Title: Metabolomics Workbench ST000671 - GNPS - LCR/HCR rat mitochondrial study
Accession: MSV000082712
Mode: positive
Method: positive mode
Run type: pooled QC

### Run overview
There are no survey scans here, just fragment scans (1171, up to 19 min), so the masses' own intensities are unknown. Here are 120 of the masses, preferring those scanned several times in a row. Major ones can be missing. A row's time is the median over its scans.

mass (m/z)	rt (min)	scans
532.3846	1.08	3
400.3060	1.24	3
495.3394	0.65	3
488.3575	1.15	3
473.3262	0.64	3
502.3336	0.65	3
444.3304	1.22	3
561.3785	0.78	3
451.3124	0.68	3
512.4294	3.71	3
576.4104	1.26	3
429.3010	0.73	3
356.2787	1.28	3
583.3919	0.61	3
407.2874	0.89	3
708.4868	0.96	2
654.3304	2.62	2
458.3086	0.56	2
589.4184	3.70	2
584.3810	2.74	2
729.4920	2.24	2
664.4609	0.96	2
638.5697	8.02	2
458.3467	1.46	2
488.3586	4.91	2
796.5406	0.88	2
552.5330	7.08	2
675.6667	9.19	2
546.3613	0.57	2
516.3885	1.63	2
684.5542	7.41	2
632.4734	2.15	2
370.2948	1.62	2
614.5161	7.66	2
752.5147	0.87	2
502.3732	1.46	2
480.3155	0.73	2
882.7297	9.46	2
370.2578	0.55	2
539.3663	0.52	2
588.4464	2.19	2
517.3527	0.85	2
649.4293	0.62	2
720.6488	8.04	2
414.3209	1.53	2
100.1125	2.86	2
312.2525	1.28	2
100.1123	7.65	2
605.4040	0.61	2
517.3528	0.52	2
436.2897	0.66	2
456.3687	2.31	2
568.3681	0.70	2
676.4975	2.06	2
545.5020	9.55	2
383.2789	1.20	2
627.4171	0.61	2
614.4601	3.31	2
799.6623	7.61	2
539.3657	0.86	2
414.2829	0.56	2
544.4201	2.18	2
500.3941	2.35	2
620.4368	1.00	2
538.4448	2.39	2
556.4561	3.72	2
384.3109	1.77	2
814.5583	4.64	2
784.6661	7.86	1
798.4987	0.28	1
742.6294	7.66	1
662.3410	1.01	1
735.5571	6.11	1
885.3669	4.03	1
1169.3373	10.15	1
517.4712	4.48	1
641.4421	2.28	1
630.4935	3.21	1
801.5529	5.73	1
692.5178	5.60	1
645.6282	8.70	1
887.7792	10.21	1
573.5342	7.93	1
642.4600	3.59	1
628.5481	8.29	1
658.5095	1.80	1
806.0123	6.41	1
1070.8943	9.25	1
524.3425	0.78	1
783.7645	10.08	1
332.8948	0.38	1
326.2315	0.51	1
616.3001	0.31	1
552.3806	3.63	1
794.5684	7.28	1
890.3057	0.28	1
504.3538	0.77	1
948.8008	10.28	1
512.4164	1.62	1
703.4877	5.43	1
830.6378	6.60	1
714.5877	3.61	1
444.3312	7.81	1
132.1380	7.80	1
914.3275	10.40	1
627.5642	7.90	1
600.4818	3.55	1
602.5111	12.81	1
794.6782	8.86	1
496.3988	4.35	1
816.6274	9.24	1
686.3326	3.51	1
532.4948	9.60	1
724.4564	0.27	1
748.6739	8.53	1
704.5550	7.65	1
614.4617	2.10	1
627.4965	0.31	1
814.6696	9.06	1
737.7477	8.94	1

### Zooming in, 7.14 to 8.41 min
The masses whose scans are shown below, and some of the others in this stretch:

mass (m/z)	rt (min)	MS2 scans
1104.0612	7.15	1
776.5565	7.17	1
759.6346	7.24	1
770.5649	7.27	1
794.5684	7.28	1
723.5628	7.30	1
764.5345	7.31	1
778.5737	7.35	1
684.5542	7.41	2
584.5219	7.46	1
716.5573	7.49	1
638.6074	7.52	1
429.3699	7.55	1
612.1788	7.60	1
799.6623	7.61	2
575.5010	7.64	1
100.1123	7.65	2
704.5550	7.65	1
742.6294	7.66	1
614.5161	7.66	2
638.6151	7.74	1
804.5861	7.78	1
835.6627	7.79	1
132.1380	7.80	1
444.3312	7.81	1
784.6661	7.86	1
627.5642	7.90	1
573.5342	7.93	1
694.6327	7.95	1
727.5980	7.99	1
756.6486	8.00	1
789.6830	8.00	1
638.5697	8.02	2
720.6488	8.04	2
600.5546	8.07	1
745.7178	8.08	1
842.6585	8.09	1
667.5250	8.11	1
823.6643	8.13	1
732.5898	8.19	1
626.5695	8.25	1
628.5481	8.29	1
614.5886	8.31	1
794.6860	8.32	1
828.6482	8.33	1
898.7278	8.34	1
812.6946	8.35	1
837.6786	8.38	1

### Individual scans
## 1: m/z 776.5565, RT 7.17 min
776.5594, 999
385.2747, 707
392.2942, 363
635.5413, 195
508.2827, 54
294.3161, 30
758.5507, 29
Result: Composition C45H79NO7P+; not identified further. Class: Glycerophospholipids.
Peaks: 294.3161 C20H40N+; 385.2747 C25H37O3+; 508.2827 C27H43NO6P+; 635.5413 C43H71O3+; 758.5507 C45H77NO6P+ (loss of H2O); 776.5594 C45H79NO7P+ precursor

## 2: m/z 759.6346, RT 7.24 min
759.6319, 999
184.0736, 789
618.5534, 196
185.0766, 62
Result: Lipid: SM 38:1;O2 (C43H87N2O6P, [M+H]+). Only the total of carbons and double bonds is known.
Peaks: 184.0736 C5H15NO4P+; 759.6319 C43H88N2O6P+ precursor

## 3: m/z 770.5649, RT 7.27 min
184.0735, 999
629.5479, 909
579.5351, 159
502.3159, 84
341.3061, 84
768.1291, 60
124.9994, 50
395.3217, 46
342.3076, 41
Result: Composition C43H81NO8P+; not identified further. Class: Glycerophospholipids.
Peaks: 124.9994 C2H6O4P+; 184.0735 C5H15NO4P+; 341.3061 C21H41O3+; 579.5351 C37H71O4+; 629.5479 C41H73O4+

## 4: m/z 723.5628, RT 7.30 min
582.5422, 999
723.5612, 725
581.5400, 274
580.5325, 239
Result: Tentative formulas, best first: C38H80N2O8P+ 0.25.

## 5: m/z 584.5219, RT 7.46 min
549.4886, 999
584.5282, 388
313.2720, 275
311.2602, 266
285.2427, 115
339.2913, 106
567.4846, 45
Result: DG 32:1, C35H66O5, [M+NH4]+; diacylglycerol by its class-specific fragments.
Peaks: 285.2427 C17H33O3+; 311.2602 C19H35O3+; 313.2720 C19H37O3+; 339.2913 C21H39O3+; 549.4886 C35H65O4+ (loss of H2O + NH3); 584.5282 C35H70NO5+ precursor

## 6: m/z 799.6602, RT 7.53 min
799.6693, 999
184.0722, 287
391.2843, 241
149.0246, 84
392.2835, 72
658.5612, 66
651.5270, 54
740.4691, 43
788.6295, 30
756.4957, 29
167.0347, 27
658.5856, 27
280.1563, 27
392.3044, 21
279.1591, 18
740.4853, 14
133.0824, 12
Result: Tentative composition C46H92N2O6P+.

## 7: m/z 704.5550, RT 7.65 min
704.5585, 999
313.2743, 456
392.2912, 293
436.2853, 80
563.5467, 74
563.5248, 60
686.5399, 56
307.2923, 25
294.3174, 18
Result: Lipid PE O-34:1 (C39H78NO7P, [M+H]+); chains and positions are not fixed.
Peaks: 294.3174 C20H40N+; 313.2743 C19H37O3+; 392.2912 C20H43NO4P+; 436.2853 C21H43NO6P+; 704.5585 C39H79NO7P+ precursor

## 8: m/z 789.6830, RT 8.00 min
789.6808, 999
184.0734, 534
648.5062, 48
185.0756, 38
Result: Lipid: SM 40:0;O2 (C45H93N2O6P, [M+H]+).
Peaks: 184.0734 C5H15NO4P+; 789.6808 C45H94N2O6P+ precursor

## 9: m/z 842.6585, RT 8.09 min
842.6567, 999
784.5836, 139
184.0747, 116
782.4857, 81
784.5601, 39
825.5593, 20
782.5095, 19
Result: [M+H]+ of PC 40:2, C48H92NO8P (rule-based lipid annotation).
Peaks: 784.5836 C44H83NO8P+ (loss of C4H10); 842.6567 C48H93NO8P+ precursor

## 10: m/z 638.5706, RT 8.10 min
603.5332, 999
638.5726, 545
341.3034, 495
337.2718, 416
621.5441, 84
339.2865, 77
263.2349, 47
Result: diacylglycerol; DG 18:0_18:2; C39H72O5; [M+NH4]+.
Peaks: 337.2718 C21H37O3+; 341.3034 C21H41O3+; 603.5332 C39H71O4+ (loss of H2O + NH3); 621.5441 C39H73O5+ (loss of NH3); 638.5726 C39H76NO5+ precursor

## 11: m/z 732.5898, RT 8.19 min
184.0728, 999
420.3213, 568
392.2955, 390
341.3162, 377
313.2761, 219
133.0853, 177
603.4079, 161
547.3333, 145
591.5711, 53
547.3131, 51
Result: Tentative composition C41H83NO7P+. Class: Glycerophospholipids.
Peaks: 184.0728 C5H15NO4P+; 392.2955 C27H38NO+; 420.3213 C22H47NO4P+; 591.5711 C39H75O3+

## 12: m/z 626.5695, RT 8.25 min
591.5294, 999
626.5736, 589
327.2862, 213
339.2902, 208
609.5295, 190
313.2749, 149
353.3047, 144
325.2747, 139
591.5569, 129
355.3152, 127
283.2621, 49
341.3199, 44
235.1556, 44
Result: Composition C38H76NO5+; not identified further.

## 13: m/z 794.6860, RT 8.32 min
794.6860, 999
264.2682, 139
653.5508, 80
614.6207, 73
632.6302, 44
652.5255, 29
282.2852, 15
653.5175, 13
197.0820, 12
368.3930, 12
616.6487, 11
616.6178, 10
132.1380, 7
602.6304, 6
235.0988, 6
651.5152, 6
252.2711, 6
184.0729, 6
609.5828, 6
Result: C48H92NO7+; most likely C48H93NO8 as [M+H-H2O]+. No structure assigned.
Peaks: 132.1380 C7H18NO+; 197.0820 C10H13O4+; 264.2682 C18H34N+; 609.5828 C39H77O4+; 614.6207 C42H80NO+; 632.6302 C42H82NO2+; 652.5255 C39H72O7+•; 794.6860 C48H92NO7+ precursor

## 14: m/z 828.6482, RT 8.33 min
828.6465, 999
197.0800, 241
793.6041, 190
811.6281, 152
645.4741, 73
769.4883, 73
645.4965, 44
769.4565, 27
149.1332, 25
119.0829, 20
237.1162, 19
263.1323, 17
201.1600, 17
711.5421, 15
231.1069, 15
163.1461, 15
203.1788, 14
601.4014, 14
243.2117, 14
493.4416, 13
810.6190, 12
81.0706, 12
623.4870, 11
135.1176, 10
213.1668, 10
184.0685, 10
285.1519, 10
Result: Precursor loses NH3 to 811.6281. Small ions: 149.1332 C11H17+.

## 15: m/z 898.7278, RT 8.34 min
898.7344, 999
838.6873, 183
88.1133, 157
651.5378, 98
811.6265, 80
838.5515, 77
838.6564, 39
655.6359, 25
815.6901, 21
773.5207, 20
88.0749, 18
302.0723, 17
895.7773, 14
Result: Small ions: 88.1133 C5H14N+, 88.0749 C4H10NO+.

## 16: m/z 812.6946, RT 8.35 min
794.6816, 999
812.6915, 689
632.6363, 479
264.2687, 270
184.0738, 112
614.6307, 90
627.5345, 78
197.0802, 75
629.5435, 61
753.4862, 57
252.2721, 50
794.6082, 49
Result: Comes out with scan 13, and the two masses fit one molecule, C48H93NO8, as [M+H-H2O]+ there and [M+H]+ here. That would make the ion C48H94NO8+.

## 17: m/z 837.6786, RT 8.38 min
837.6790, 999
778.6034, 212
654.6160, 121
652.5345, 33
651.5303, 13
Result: Composition C47H95N2NaO6P+; not identified further.

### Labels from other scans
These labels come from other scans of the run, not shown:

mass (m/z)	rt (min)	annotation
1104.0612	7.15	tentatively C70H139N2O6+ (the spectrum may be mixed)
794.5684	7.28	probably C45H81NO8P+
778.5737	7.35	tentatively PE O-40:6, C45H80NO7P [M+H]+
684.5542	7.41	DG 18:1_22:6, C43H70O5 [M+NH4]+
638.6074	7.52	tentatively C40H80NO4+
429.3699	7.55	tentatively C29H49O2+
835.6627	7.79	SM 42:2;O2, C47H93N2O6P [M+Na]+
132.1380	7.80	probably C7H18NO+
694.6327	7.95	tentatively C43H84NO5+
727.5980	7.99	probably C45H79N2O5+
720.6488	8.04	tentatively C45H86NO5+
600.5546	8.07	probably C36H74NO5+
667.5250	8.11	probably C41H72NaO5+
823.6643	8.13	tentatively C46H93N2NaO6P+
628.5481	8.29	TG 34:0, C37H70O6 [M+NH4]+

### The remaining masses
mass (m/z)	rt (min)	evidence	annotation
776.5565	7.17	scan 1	C45H79NO7P+
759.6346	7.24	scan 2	SM 38:1;O2, C43H87N2O6P [M+H]+
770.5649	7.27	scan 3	C43H81NO8P+
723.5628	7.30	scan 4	no label
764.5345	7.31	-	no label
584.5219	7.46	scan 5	DG 32:1, C35H66O5 [M+NH4]+
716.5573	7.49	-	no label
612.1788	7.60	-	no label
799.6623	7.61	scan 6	tentatively C46H92N2O6P+
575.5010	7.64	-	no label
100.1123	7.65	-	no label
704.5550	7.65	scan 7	PE O-34:1, C39H78NO7P [M+H]+
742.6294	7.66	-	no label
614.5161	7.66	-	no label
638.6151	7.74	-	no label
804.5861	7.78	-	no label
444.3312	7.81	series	likely a PEG-type polymer or detergent, one of a series with steps of C2H4O
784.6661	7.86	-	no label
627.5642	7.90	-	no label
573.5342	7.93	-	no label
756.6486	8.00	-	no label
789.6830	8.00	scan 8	SM 40:0;O2, C45H93N2O6P [M+H]+
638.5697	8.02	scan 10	DG 18:0_18:2, C39H72O5 [M+NH4]+
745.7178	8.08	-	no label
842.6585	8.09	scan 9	PC 40:2, C48H92NO8P [M+H]+
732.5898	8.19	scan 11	tentatively C41H83NO7P+
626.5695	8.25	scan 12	probably C38H76NO5+
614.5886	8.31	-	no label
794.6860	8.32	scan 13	probably C48H93NO8 [M+H-H2O]+
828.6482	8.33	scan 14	no label
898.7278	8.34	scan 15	no label
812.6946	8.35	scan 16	probably C48H94NO8+
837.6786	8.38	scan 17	probably C47H95N2NaO6P+